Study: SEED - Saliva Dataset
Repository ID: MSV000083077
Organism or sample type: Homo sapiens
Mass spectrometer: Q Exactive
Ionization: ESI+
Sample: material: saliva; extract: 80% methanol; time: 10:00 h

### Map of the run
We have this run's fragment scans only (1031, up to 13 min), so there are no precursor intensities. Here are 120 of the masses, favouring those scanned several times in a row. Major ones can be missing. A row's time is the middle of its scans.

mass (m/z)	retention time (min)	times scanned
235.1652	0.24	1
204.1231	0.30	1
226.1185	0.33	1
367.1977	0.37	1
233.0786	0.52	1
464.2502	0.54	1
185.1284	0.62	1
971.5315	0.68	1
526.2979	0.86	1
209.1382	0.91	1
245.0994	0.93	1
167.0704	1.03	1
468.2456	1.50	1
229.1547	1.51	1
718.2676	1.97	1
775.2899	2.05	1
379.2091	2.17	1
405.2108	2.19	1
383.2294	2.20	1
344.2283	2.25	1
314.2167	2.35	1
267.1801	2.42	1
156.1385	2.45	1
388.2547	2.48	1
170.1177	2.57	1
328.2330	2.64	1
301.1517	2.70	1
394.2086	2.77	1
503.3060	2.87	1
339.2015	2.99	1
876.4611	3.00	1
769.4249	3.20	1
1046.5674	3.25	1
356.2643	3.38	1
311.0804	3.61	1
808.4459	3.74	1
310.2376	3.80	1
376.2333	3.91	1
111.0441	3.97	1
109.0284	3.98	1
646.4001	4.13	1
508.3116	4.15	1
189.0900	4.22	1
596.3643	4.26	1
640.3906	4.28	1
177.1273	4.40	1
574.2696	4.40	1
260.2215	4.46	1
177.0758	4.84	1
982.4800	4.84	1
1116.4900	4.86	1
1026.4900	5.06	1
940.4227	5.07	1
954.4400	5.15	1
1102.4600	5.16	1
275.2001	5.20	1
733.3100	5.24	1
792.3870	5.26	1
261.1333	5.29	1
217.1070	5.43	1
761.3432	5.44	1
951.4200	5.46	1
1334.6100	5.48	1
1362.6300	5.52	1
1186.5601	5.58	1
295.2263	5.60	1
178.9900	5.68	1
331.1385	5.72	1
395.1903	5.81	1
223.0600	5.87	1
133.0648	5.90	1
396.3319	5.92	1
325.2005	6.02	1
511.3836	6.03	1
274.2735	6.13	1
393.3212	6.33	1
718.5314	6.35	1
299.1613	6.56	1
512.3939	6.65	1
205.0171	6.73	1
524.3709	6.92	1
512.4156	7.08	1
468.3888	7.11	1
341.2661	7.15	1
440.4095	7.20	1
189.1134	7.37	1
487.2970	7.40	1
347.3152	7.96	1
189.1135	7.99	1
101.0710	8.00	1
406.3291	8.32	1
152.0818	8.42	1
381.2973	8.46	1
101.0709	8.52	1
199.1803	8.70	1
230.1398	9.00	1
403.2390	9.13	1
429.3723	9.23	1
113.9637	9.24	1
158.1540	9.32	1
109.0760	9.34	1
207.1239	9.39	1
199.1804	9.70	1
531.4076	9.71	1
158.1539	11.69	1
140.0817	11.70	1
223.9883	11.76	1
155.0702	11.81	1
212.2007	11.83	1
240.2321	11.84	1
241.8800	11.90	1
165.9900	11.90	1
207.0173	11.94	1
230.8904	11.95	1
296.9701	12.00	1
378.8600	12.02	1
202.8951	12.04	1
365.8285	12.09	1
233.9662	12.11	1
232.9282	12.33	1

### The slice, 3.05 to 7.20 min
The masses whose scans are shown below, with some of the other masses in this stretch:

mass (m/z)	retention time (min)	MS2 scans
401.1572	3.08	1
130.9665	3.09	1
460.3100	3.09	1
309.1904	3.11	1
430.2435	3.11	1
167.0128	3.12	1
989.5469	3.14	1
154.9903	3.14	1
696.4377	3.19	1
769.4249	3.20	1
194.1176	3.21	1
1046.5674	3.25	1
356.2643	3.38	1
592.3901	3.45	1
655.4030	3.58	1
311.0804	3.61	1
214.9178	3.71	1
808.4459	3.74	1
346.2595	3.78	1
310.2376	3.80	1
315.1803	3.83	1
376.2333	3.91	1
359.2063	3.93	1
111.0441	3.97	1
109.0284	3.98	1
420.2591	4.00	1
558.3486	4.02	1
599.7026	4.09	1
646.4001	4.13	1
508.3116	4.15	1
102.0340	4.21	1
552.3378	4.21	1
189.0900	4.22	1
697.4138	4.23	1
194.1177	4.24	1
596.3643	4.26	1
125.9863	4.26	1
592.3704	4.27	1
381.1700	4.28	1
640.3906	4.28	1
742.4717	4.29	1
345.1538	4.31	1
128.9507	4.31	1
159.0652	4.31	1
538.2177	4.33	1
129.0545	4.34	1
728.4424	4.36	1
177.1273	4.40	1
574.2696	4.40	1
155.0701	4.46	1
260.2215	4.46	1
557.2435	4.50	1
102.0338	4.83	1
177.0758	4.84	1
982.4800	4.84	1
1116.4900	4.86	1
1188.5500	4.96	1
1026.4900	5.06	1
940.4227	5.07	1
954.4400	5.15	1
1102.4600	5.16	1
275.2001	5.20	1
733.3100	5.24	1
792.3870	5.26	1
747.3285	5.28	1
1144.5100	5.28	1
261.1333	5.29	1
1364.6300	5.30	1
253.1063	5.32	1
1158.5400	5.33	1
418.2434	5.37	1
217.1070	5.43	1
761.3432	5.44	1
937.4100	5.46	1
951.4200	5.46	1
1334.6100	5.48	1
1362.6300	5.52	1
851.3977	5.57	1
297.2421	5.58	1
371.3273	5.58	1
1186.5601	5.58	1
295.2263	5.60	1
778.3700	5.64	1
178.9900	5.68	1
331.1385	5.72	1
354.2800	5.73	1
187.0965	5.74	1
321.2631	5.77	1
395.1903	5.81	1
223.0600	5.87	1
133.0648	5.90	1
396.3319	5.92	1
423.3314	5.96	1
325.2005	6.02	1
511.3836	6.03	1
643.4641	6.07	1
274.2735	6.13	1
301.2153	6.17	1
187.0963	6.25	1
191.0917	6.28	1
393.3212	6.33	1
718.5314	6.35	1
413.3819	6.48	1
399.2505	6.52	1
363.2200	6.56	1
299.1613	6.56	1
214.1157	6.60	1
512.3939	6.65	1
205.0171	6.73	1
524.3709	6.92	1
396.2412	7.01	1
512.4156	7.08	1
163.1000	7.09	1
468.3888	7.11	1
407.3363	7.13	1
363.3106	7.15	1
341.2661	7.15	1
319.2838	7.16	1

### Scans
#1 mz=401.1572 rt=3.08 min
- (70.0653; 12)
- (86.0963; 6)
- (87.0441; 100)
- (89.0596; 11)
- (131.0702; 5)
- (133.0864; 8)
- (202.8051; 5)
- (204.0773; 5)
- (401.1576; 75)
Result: Small ions: 133.0864 C6H13O3+, 89.0596 C4H9O2+, 87.0441 C4H7O2+, 86.0963 C5H12N+, 70.0653 C4H8N+.

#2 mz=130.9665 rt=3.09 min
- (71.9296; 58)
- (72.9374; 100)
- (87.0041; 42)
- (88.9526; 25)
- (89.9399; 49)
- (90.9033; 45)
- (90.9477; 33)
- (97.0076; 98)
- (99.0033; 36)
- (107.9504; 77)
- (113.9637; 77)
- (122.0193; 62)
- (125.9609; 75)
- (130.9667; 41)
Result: Likely iron adduct ion: FeC2H5NO2+.

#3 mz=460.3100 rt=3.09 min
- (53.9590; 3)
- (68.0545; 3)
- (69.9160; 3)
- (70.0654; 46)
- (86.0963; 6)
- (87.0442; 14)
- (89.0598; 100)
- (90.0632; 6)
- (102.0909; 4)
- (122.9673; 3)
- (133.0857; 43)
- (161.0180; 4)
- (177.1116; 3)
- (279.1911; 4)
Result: Tentative composition C20H46NO10+.
Peak formulas, by exact mass:
  133.0857 C6H13O3+
  89.0598 C4H9O2+
  87.0442 C4H7O2+

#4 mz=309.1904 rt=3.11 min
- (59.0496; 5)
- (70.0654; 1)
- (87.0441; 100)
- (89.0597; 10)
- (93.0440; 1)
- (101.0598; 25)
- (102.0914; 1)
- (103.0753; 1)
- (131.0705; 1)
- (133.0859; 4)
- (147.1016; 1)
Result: Tentative composition C14H29O7+. This ion alone may not settle the call.
Peak formulas, by exact mass:
  133.0859 C6H13O3+
  101.0598 C5H9O2+
  89.0597 C4H9O2+
  87.0441 C4H7O2+
  59.0496 C3H7O+

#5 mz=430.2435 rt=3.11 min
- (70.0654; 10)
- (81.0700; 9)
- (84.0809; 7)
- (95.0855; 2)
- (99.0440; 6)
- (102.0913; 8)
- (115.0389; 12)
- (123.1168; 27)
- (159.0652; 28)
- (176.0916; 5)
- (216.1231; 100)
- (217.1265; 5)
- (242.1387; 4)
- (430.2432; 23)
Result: Likely COC(=O)CCC(=O)OCCN1C(C)(C)CC(OC(=O)CCC(=O)OC)CC1(C)C (C21H35NO8, [M+H]+).
Structure candidates for C21H35NO8 [M+H]+, most likely first:
  COC(=O)CCC(=O)OCCN1C(C)(C)CC(OC(=O)CCC(=O)OC)CC1(C)C (78%)
  other (22%)
Peak formulas, by exact mass:
  430.2432 C21H36NO8+ precursor
  242.1387 C12H20NO4+
  216.1231 C10H18NO4+
  176.0916 C7H14NO4+
  159.0652 C7H11O4+
  123.1168 C9H15+
  115.0389 C5H7O3+
  102.0913 C5H12NO+
  99.0440 C5H7O2+
  84.0809 C5H10N+ tetrahydropyridinium (piperidine type)
  81.0700 C6H9+
  70.0654 C4H8N+

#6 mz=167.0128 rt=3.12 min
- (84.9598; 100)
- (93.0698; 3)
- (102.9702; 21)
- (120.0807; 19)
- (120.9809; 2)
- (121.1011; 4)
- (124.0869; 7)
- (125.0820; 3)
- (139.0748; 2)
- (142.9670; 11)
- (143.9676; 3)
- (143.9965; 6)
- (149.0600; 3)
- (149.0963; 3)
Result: Likely calcium adduct ion: CaC5H7N2O2+.

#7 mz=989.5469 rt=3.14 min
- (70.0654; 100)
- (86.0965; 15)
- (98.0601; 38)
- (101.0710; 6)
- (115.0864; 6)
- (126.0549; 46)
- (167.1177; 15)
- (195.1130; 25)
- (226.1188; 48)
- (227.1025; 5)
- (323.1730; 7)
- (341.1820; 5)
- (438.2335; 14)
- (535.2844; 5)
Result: Tentative composition C50H73N10O11+.
Peak formulas, by exact mass:
  323.1730 C16H19N8+
  227.1025 C10H15N2O4+
  226.1188 C10H16N3O3+
  195.1130 C10H15N2O2+
  167.1177 C9H15N2O+
  126.0549 C6H8NO2+
  115.0864 C5H11N2O+
  101.0710 C4H9N2O+
  98.0601 C5H8NO+
  86.0965 C5H12N+
  70.0654 C4H8N+

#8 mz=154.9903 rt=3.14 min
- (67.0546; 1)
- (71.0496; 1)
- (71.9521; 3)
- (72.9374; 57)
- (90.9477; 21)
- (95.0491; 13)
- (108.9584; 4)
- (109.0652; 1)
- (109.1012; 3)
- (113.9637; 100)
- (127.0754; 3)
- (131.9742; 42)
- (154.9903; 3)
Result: Reads as inorganic or metal-containing ion.

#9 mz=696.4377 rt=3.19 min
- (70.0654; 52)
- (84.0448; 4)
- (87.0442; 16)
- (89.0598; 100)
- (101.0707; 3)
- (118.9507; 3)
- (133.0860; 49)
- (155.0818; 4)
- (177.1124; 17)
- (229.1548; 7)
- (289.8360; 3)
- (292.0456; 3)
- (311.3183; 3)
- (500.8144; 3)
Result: Tentative composition C30H66NO16+.
Peak formulas, by exact mass:
  177.1124 C8H17O4+
  133.0860 C6H13O3+
  89.0598 C4H9O2+
  87.0442 C4H7O2+

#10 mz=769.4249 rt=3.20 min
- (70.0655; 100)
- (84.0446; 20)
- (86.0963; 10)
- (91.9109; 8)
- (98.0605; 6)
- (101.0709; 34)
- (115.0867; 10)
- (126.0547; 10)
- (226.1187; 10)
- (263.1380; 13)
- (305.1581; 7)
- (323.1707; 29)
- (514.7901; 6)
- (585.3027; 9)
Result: Likely formula C38H56N8O9 ([M+H]+, ion C38H57N8O9+). Class: Carboxylic acids and derivatives.
Peak formulas, by exact mass:
  585.3027 C29H41N6O7+
  226.1187 C10H16N3O3+
  126.0547 C6H8NO2+
  115.0867 C5H11N2O+
  101.0709 C4H9N2O+
  98.0605 C5H8NO+
  86.0963 C5H12N+
  84.0446 C4H6NO+
  70.0655 C4H8N+

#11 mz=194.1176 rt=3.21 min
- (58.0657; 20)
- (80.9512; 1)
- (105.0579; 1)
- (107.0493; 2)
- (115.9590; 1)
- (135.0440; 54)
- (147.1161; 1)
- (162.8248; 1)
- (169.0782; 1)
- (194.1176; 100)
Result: Tentatively (4-carboxyphenyl)methyl-trimethylazanium, C[N+](C)(C)Cc1ccc(C(=O)O)cc1 (C11H16NO2, [M]+).
Structure candidates for C11H16NO2 [M]+, most likely first:
  (4-carboxyphenyl)methyl-trimethylazanium, C[N+](C)(C)Cc1ccc(C(=O)O)cc1 (58%)
  (3-carboxyphenyl)methyl-trimethylazanium, C[N+](C)(C)Cc1cccc(C(=O)O)c1 (6%)
  other (36%)
Peak formulas, by exact mass:
  194.1176 C11H16NO2+ precursor
  135.0440 C8H7O2+ loss of C3H9N
  107.0493 C7H7O+ loss of C4H9NO
  58.0657 C3H8N+

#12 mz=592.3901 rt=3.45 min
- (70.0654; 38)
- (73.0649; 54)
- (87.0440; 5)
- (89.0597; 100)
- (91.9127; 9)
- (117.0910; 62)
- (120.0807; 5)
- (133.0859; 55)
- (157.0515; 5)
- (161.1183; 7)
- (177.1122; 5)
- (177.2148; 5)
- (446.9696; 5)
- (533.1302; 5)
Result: Composition C26H58NO13+; not identified further.
Peak formulas, by exact mass:
  177.1122 C8H17O4+
  133.0859 C6H13O3+
  117.0910 C6H13O2+
  89.0597 C4H9O2+
  87.0440 C4H7O2+
  73.0649 C4H9O+

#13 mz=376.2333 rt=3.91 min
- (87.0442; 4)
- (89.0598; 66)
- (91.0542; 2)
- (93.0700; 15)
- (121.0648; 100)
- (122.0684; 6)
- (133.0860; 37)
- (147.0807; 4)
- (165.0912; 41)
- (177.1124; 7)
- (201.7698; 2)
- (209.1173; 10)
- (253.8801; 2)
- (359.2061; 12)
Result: Likely OCCOCCOCCOCCOCCOCCOc1ccccc1 (C18H30O7, [M+NH4]+).
Structure candidates for C18H30O7 [M+NH4]+, most likely first:
  OCCOCCOCCOCCOCCOCCOc1ccccc1 (78%)
  other (22%)
Peak formulas, by exact mass:
  359.2061 C18H31O7+ loss of NH3
  177.1124 C8H17O4+
  165.0912 C10H13O2+
  133.0860 C6H13O3+
  121.0648 C8H9O+
  93.0700 C7H9+
  89.0598 C4H9O2+

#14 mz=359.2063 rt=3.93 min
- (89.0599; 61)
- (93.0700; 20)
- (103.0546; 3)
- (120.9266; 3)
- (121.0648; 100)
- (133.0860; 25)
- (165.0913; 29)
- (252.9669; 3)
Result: Appears at about the same time as scan 13, and together they fit one molecule, C18H30O7, as [M+NH4]+ there and [M+H]+ here. So this ion is probably C18H31O7+.
Peak formulas, by exact mass:
  165.0913 C10H13O2+
  133.0860 C6H13O3+
  121.0648 C8H9O+
  93.0700 C7H9+
  89.0599 C4H9O2+

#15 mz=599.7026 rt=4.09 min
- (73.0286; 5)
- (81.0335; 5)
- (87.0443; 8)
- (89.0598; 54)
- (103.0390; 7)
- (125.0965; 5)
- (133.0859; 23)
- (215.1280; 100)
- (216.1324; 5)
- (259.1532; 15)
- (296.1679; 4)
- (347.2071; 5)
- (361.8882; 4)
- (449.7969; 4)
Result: Small ions: 133.0859 C6H13O3+, 103.0390 C4H7O3+, 89.0598 C4H9O2+, 87.0443 C4H7O2+, 73.0286 C3H5O2+. Often a marker: 133.0859 (polyethylene glycol unit), 89.0598 (polyethylene glycol unit); isomers are possible.

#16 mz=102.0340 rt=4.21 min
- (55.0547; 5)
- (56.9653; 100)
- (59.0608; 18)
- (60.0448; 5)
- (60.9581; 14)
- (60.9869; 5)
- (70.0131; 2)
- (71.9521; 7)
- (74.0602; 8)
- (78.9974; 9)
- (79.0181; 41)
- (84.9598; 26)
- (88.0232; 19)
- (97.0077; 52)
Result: Unknown.

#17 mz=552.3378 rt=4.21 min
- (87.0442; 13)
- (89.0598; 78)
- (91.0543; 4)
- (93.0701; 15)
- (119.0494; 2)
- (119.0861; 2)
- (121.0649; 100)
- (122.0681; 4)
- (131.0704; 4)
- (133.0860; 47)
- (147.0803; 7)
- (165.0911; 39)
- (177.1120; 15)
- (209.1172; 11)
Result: Likely OCCOCCOCCOCCOCCOCCOCCOCCOCCOCCOc1ccccc1 (C26H46O11, [M+NH4]+). Class: Phenol ethers.
Structure candidates for C26H46O11 [M+NH4]+, most likely first:
  OCCOCCOCCOCCOCCOCCOCCOCCOCCOCCOc1ccccc1 (74%)
  other (26%)
Peak formulas, by exact mass:
  209.1172 C12H17O3+
  177.1120 C8H17O4+
  165.0911 C10H13O2+
  147.0803 C10H11O+
  133.0860 C6H13O3+
  121.0649 C8H9O+
  93.0701 C7H9+
  91.0543 C7H7+
  89.0598 C4H9O2+
  87.0442 C4H7O2+

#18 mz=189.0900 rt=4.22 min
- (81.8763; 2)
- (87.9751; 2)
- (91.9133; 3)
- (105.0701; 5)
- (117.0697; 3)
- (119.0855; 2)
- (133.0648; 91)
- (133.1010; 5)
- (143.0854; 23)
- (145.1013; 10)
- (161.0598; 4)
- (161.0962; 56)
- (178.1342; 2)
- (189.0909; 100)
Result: Likely formula C12H12O2 ([M+H]+, ion C12H13O2+).
Peak formulas, by exact mass:
  189.0909 C12H13O2+ precursor
  161.0962 C11H13O+ loss of CO
  161.0598 C10H9O2+ loss of C2H4
  145.1013 C11H13+ loss of CO2
  143.0854 C11H11+ loss of CH2O2
  133.1010 C10H13+ loss of C2O2
  133.0648 C9H9O+ loss of C3H4O
  105.0701 C8H9+ loss of C4H4O2

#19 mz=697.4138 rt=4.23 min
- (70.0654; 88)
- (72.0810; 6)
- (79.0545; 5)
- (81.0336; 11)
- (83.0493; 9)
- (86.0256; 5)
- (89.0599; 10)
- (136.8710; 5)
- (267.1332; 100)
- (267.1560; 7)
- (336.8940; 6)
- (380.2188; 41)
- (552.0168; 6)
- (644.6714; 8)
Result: Small ions: 89.0599 C4H9O2+, 83.0493 C5H7O+, 81.0336 C5H5O+, 72.0810 C4H10N+, 70.0654 C4H8N+. Often a marker: 70.0654 (proline immonium); isomers are possible.

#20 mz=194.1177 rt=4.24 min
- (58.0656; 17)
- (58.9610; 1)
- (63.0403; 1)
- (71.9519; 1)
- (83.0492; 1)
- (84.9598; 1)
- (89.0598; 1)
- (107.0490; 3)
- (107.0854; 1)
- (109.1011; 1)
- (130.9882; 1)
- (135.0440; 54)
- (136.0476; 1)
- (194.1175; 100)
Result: Tentatively (4-carboxyphenyl)methyl-trimethylazanium, C[N+](C)(C)Cc1ccc(C(=O)O)cc1 (C11H16NO2, [M]+).
Structure candidates for C11H16NO2 [M]+, most likely first:
  (4-carboxyphenyl)methyl-trimethylazanium, C[N+](C)(C)Cc1ccc(C(=O)O)cc1 (57%)
  (3-carboxyphenyl)methyl-trimethylazanium, C[N+](C)(C)Cc1cccc(C(=O)O)c1 (6%)
  other (37%)
Peak formulas, by exact mass:
  194.1175 C11H16NO2+ precursor
  135.0440 C8H7O2+ loss of C3H9N
  107.0490 C7H7O+ loss of C4H9NO
  58.0656 C3H8N+

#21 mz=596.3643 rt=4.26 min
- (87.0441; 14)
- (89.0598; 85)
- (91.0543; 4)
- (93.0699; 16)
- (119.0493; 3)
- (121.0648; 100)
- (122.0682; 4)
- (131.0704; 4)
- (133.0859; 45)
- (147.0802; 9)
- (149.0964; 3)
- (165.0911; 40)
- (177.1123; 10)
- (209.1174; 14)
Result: Likely OCCOCCOCCOCCOCCOCCOCCOCCOCCOCCOCCOc1ccccc1 (C28H50O12, [M+NH4]+).
Structure candidates for C28H50O12 [M+NH4]+, most likely first:
  OCCOCCOCCOCCOCCOCCOCCOCCOCCOCCOCCOc1ccccc1 (77%)
  other (23%)
Peak formulas, by exact mass:
  209.1174 C12H17O3+
  177.1123 C8H17O4+
  165.0911 C10H13O2+
  147.0802 C10H11O+
  133.0859 C6H13O3+
  131.0704 C6H11O3+
  121.0648 C8H9O+
  93.0699 C7H9+
  91.0543 C7H7+
  89.0598 C4H9O2+
  87.0441 C4H7O2+

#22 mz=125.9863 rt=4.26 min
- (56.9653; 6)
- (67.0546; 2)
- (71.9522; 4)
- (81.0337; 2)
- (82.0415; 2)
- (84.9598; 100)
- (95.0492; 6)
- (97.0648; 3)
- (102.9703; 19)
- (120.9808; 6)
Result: Likely calcium adduct ion: CaC3H4NO2+.

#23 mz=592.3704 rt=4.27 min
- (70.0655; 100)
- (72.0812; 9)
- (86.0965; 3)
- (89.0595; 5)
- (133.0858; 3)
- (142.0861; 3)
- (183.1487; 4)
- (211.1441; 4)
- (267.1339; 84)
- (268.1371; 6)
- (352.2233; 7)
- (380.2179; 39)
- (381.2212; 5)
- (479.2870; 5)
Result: Small ions: 89.0595 C4H9O2+, 72.0812 C4H10N+, 70.0655 C4H8N+. Often a marker: 70.0655 (proline immonium); isomers are possible.

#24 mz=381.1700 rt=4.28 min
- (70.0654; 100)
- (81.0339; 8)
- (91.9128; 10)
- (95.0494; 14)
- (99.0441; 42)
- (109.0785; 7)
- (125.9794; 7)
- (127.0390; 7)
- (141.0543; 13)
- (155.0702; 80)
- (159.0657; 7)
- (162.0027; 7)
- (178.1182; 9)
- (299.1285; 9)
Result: Small ions: 155.0702 C8H11O3+, 127.0390 C6H7O3+, 99.0441 C5H7O2+, 95.0494 C6H7O+, 81.0339 C5H5O+, 70.0654 C4H8N+. Often a marker: 70.0654 (proline immonium); isomers are possible.

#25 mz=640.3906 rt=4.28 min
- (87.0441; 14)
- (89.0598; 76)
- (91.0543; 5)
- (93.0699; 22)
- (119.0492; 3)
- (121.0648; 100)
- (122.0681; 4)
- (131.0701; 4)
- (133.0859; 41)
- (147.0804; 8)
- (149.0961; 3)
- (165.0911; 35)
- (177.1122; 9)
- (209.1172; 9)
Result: Likely OCCOCCOCCOCCOCCOCCOCCOCCOCCOCCOCCOCCOc1ccccc1 (C30H54O13, [M+NH4]+).
Structure candidates for C30H54O13 [M+NH4]+, most likely first:
  OCCOCCOCCOCCOCCOCCOCCOCCOCCOCCOCCOCCOc1ccccc1 (75%)
  other (25%)
Peak formulas, by exact mass:
  209.1172 C12H17O3+
  177.1122 C8H17O4+
  165.0911 C10H13O2+
  147.0804 C10H11O+
  133.0859 C6H13O3+
  121.0648 C8H9O+
  93.0699 C7H9+
  91.0543 C7H7+
  89.0598 C4H9O2+
  87.0441 C4H7O2+

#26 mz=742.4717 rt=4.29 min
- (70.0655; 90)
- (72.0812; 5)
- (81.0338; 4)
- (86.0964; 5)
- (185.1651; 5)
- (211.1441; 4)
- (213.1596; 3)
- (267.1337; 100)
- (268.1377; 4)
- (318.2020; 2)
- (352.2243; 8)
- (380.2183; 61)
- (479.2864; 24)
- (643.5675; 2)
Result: Small ions: 86.0964 C5H12N+, 72.0812 C4H10N+, 70.0655 C4H8N+. Often a marker: 70.0655 (proline immonium); isomers are possible.

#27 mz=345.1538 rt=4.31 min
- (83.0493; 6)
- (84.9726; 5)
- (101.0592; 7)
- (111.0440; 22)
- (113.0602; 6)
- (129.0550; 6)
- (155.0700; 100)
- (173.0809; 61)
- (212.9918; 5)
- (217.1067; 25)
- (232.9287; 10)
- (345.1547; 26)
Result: Tentative composition C16H25O8+.
Peak formulas, by exact mass:
  345.1547 C16H25O8+ precursor
  217.1067 C10H17O5+
  173.0809 C8H13O4+
  155.0700 C8H11O3+
  129.0550 C6H9O3+
  113.0602 C6H9O2+
  111.0440 C6H7O2+
  101.0592 C5H9O2+
  83.0493 C5H7O+

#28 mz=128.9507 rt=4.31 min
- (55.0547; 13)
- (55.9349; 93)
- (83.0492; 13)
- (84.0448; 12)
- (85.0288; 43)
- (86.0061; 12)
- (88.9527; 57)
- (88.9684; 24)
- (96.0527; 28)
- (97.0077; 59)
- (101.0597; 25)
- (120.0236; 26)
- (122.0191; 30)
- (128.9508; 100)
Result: Reads as inorganic or metal-containing ion. This scan alone may not settle the call.

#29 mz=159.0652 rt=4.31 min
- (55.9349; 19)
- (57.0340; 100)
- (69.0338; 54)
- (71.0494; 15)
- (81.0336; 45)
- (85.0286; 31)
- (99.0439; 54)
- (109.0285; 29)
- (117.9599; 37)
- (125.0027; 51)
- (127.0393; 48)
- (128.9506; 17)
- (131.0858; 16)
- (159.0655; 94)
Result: Tentatively 4-methoxy-6,8-dioxabicyclo[3.2.1]octane-2,3-diol, COC1C2OCC(O2)C(O)C1O or a related isomer (C7H12O5, [M+H-H2O]+).
Structure candidates for C7H12O5 [M+H-H2O]+, most likely first:
  4-methoxy-6,8-dioxabicyclo[3.2.1]octane-2,3-diol, COC1C2OCC(O2)C(O)C1O (35%)
  3-methoxy-6,8-dioxabicyclo[3.2.1]octane-2,4-diol, COC1C(O)C2COC(O2)C1O (6%)
  2-methoxy-6,8-dioxabicyclo[3.2.1]octane-3,4-diol, COC1C2COC(O2)C(O)C1O (4%)
  other (55%)
Peak formulas, by exact mass:
  159.0655 C7H11O4+ precursor
  127.0393 C6H7O3+ loss of CH4O
  109.0285 C6H5O2+
  99.0439 C5H7O2+ loss of C2H4O2
  85.0286 C4H5O2+ loss of C3H6O2
  81.0336 C5H5O+ loss of C2H6O3
  71.0494 C4H7O+ loss of C3H4O3
  69.0338 C4H5O+ loss of C3H6O3
  57.0340 C3H5O+

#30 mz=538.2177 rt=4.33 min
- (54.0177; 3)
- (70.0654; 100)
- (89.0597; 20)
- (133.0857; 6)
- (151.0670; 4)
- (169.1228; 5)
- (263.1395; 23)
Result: Ranked ion formulas (unconfirmed): C24H38NNaO9P+ 0.31; C28H32N3O8+ 0.09. Small ions: 169.1228 C10H17O2+, 89.0597 C4H9O2+, 70.0654 C4H8N+. Often a marker: 89.0597 (polyethylene glycol unit), 70.0654 (proline immonium); isomers are possible.

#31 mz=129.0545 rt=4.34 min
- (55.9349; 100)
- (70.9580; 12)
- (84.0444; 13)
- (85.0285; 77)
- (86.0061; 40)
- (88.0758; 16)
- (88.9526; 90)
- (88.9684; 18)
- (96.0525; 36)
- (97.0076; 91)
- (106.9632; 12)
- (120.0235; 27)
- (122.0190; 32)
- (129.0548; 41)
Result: Tentative composition C6H9O3+. Some main peaks are unassigned, so the spectrum may be mixed.

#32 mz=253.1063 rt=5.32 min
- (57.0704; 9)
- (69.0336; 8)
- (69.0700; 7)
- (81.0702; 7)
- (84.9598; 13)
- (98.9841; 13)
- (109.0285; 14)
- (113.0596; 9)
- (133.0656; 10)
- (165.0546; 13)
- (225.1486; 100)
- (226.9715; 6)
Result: Small ions: 113.0596 C6H9O2+, 109.0285 C6H5O2+, 81.0702 C6H9+, 69.0700 C5H9+, 69.0336 C4H5O+, 57.0704 C4H9+.

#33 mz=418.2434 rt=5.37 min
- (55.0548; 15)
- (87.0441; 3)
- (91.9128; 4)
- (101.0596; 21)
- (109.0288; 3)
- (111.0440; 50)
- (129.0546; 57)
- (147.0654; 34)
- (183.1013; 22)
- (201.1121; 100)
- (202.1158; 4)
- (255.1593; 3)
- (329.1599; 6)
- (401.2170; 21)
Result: Tentative: (AA-BD)2 cylic (C20H32O8, [M+NH4]+), O=C1CCCCC(=O)OCCCCOC(=O)CCCCC(=O)OCCCCO1, or a close isomer.
Peak formulas, by exact mass:
  401.2170 C20H33O8+ loss of NH3
  255.1593 C14H23O4+
  201.1121 C10H17O4+
  183.1013 C10H15O3+
  147.0654 C6H11O4+
  129.0546 C6H9O3+
  111.0440 C6H7O2+
  101.0596 C5H9O2+
  55.0548 C4H7+

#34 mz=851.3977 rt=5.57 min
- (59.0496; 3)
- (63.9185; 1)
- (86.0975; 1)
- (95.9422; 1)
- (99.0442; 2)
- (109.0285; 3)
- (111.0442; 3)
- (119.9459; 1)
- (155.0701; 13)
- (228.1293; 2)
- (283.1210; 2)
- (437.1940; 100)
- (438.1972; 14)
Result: Tentative composition C48H60NaO12+. This scan alone may not settle the call.
Peak formulas, by exact mass:
  437.1940 C24H30NaO6+
  155.0701 C8H11O3+

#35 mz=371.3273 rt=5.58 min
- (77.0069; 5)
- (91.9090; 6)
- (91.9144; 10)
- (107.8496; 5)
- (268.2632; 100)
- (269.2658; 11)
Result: Tentative composition C21H43N2O3+.
Peak formulas, by exact mass:
  268.2632 C17H34NO+

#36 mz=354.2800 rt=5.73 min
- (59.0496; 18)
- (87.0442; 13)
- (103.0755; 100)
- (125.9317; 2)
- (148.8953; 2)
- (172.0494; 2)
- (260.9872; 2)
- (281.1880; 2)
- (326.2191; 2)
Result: Small ions: 103.0755 C5H11O2+, 87.0442 C4H7O2+, 59.0496 C3H7O+.

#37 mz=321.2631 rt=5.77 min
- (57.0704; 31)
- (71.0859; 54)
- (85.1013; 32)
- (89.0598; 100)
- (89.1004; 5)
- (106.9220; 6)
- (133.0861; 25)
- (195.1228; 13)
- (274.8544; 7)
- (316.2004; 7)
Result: Likely formula C17H36O5 ([M+H]+, ion C17H37O5+).
Peak formulas, by exact mass:
  195.1228 C8H19O5+
  85.1013 C6H13+
  71.0859 C5H11+
  57.0704 C4H9+

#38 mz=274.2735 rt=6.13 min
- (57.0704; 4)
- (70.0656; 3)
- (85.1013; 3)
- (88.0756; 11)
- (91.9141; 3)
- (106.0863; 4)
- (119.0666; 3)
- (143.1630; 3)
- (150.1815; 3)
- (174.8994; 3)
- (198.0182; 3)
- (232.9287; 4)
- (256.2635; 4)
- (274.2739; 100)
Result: Likely formula C16H35NO2 ([M+H]+, ion C16H36NO2+).
Structure candidates, most likely first:
  Lauryldiethanolamine, CCCCCCCCCCCCN(CCO)CCO as [M+H]+ (39%)
  Palmitic acid, CCCCCCCCCCCCCCCC(=O)O as [M+NH4]+ (20%)
  other (41%)
Peak formulas, by exact mass:
  274.2739 C16H36NO2+ precursor
  256.2635 C16H34NO+ loss of H2O
  106.0863 C4H12NO2+
  88.0756 C4H10NO+
  85.1013 C6H13+
  70.0656 C4H8N+
  57.0704 C4H9+

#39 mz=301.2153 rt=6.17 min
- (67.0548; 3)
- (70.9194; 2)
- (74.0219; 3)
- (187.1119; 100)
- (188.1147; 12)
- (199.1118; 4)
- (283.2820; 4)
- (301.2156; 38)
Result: Likely formula C20H28O2 ([M+H]+, ion C20H29O2+).
Structure candidates for C20H28O2 [M+H]+, most likely first:
  Spruceanol, C=Cc1c(C)c(O)cc2c1CCC1C2(C)CCC(O)C1(C)C (21%)
  CCc1c(C)ccc2c1C(=O)CC1C2(C)CCC(O)C1(C)C (13%)
  Sugikurojin A, CC(C)c1cc2c(cc1O)C1(C)CCCC(C)(CO)C1C=C2 (4%)
  7-oxodehydroabietinol, CC(C)c1ccc2c(c1)C(=O)CC1C(C)(CO)CCCC21C (3%)
  other (59%)
Peak formulas, by exact mass:
  301.2156 C20H29O2+ precursor
  187.1119 C13H15O+

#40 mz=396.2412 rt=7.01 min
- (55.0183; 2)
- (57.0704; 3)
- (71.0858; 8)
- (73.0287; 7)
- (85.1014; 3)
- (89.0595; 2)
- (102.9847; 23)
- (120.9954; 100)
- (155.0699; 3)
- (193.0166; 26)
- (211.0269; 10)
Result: Likely formula C18H34O6S ([M+NH4]+, ion C18H38NO6S+).
Structure candidates for C18H34O6S [M+NH4]+, most likely first:
  CCCCCCCCCCCCOC(=O)CCS(=O)(=O)CCC(=O)O (in silico) (17%)
  other (83%)
Peak formulas, by exact mass:
  211.0269 C6H11O6S+
  193.0166 C6H9O5S+
  120.9954 C3H5O3S+
  102.9847 C3H3O2S+
  73.0287 C3H5O2+
  71.0858 C5H11+

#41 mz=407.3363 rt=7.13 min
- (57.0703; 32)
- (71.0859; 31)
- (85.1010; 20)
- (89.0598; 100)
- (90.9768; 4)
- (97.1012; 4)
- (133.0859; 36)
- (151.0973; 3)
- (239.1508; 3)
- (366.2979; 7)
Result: [M+H]+ of C22H46O6. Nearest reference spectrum Laureth-5, CCCCCCCCCCCCOCCOCCOCCOCCOCCO; the fit is partial, so an isomer is as likely. Chain isomers are possible.
Peak formulas, by exact mass:
  151.0973 C6H15O4+
  97.1012 C7H13+
  85.1010 C6H13+
  71.0859 C5H11+
  57.0703 C4H9+

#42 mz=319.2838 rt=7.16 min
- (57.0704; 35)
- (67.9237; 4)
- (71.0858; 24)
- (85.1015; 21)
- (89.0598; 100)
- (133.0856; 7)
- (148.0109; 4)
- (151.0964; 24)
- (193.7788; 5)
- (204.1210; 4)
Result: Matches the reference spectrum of Triethylene Glycol Monododecyl Ether. Formula C18H38O4, ion [M+H]+, structure C(C)CCCCCCCCCCOCCOCCOCCO. Branching and double-bond position are not determined by this spectrum.
Peak formulas, by exact mass:
  151.0964 C6H15O4+
  85.1015 C6H13+
  71.0858 C5H11+
  57.0704 C4H9+

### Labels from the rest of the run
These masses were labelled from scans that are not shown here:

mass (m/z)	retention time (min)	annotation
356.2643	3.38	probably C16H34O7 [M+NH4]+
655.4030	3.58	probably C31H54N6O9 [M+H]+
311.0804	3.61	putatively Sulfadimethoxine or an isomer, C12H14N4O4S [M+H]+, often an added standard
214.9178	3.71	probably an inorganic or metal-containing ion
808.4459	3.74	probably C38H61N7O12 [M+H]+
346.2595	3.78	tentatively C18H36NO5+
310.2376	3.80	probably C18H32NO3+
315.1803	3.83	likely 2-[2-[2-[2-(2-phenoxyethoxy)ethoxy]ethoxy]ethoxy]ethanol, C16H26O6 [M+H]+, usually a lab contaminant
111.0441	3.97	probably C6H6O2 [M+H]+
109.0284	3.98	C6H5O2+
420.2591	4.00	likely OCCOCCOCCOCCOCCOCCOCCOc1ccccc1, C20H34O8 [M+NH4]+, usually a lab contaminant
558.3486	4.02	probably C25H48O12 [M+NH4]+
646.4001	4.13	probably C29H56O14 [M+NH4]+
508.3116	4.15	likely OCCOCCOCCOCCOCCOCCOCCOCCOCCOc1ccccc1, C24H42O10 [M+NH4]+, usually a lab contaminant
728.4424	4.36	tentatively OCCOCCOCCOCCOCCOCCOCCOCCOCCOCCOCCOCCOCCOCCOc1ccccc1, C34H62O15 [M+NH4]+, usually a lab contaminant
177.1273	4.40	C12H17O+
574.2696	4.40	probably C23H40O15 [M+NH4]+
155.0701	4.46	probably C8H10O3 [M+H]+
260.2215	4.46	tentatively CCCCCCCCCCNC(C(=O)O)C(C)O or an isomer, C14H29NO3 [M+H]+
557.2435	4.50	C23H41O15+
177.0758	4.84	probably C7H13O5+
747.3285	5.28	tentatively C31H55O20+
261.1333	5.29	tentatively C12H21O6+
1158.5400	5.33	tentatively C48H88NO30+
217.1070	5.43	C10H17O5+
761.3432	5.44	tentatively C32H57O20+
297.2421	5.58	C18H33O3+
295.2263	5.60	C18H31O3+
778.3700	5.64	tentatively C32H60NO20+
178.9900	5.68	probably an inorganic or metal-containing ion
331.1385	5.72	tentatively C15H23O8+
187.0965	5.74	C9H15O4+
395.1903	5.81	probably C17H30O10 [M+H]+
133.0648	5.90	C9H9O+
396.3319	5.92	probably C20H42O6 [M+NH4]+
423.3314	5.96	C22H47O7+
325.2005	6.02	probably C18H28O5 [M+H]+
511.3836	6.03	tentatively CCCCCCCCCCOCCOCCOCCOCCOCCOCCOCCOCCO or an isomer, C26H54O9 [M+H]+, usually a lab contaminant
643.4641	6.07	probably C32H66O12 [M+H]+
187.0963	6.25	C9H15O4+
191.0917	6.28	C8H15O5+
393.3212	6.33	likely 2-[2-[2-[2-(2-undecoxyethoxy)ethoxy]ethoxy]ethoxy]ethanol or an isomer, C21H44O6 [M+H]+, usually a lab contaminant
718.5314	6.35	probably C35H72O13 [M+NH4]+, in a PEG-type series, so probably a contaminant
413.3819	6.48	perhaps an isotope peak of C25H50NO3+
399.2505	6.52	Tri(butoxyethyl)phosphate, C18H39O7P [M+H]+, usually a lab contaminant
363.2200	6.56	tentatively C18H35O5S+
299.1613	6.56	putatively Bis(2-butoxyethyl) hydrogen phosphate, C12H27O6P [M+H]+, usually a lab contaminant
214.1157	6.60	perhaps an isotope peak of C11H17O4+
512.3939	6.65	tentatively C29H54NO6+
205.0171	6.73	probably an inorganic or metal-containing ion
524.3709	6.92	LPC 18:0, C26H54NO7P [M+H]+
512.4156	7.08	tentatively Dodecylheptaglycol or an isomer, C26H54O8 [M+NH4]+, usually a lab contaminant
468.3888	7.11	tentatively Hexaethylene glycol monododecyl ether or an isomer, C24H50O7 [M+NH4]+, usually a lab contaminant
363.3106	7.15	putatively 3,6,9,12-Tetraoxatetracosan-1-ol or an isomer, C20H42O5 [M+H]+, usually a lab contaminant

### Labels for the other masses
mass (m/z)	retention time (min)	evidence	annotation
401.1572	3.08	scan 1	unassigned
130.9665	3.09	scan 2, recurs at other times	probably an iron adduct ion (perhaps background, or a peak's tail)
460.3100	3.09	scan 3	tentatively C20H46NO10+
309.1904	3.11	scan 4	tentatively C14H29O7+
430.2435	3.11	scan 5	likely COC(=O)CCC(=O)OCCN1C(C)(C)CC(OC(=O)CCC(=O)OC)CC1(C)C, C21H35NO8 [M+H]+, usually a lab contaminant
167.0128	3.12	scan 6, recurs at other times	probably a calcium adduct ion (perhaps background, or a peak's tail)
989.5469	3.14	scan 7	tentatively C50H73N10O11+
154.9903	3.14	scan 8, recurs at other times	probably an inorganic or metal-containing ion (perhaps background, or a peak's tail)
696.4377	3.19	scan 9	tentatively C30H66NO16+, in a PEG-type series, so probably a contaminant
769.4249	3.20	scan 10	probably C38H56N8O9 [M+H]+
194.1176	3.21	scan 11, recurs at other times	tentatively (4-carboxyphenyl)methyl-trimethylazanium, C11H16NO2 [M]+, usually a lab contaminant (perhaps background, or a peak's tail)
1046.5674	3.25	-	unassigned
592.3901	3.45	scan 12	C26H58NO13+
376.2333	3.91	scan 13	likely OCCOCCOCCOCCOCCOCCOc1ccccc1, C18H30O7 [M+NH4]+, usually a lab contaminant
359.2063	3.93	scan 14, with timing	probably [M+H]+ of the molecule that gives 376.2333 (likely OCCOCCOCCOCCOCCOCCOc1ccccc1), usually a lab contaminant
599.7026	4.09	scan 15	unassigned
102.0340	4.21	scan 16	unassigned
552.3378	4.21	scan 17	likely OCCOCCOCCOCCOCCOCCOCCOCCOCCOCCOc1ccccc1, C26H46O11 [M+NH4]+, usually a lab contaminant
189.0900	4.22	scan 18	probably C12H12O2 [M+H]+
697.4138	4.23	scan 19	unassigned
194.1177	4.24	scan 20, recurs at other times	tentatively (4-carboxyphenyl)methyl-trimethylazanium, C11H16NO2 [M]+, usually a lab contaminant (perhaps background, or a peak's tail)
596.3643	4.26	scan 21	likely OCCOCCOCCOCCOCCOCCOCCOCCOCCOCCOCCOc1ccccc1, C28H50O12 [M+NH4]+, usually a lab contaminant
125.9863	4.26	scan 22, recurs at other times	probably a calcium adduct ion (perhaps background, or a peak's tail)
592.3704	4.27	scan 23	unassigned
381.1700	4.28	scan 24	unassigned
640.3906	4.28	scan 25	likely OCCOCCOCCOCCOCCOCCOCCOCCOCCOCCOCCOCCOc1ccccc1, C30H54O13 [M+NH4]+, usually a lab contaminant
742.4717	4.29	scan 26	unassigned
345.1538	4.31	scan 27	tentatively C16H25O8+
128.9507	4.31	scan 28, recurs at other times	probably an inorganic or metal-containing ion (perhaps background, or a peak's tail)
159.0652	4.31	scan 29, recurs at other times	tentatively 4-methoxy-6,8-dioxabicyclo[3.2.1]octane-2,3-diol or an isomer, C7H12O5 [M+H-H2O]+ (perhaps background, or a peak's tail)
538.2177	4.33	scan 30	unassigned
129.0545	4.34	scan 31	tentatively C6H9O3+ (the spectrum may be mixed)
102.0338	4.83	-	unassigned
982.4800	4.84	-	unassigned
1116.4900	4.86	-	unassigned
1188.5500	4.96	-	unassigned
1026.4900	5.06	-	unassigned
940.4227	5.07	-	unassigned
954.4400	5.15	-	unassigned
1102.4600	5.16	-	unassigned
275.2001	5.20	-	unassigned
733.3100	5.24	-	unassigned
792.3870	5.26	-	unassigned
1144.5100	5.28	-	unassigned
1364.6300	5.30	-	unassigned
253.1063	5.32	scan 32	unassigned
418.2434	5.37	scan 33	tentatively (AA-BD)2 cylic or an isomer, C20H32O8 [M+NH4]+, usually a lab contaminant
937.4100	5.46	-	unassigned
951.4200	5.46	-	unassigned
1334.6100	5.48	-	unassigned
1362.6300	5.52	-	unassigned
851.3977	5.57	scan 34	tentatively C48H60NaO12+
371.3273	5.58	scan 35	tentatively C21H43N2O3+
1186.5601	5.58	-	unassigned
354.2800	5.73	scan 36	unassigned
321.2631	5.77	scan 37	probably C17H36O5 [M+H]+
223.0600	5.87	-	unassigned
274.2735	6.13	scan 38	probably C16H35NO2 [M+H]+
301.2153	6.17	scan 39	probably C20H28O2 [M+H]+
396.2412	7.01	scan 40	probably C18H34O6S [M+NH4]+
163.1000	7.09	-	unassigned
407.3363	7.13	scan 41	tentatively Laureth-5 or an isomer, C22H46O6 [M+H]+, usually a lab contaminant
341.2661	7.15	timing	probably [M+Na]+ of the molecule that gives 319.2838 (putatively Triethylene Glycol Monododecyl Ether or an isomer), usually a lab contaminant
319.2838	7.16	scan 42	putatively Triethylene Glycol Monododecyl Ether or an isomer, C18H38O4 [M+H]+, usually a lab contaminant

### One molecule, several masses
- At 3.91 min, 2 masses probably come from one molecule, likely OCCOCCOCCOCCOCCOCCOc1ccccc1 (C18H30O7), usually a lab contaminant: 376.2333 [M+NH4]+ and 359.2063 [M+H]+.
- At 7.16 min, 2 masses probably come from one molecule, putatively Triethylene Glycol Monododecyl Ether or an isomer (C18H38O4), usually a lab contaminant: 319.2838 [M+H]+ and 341.2661 [M+Na]+.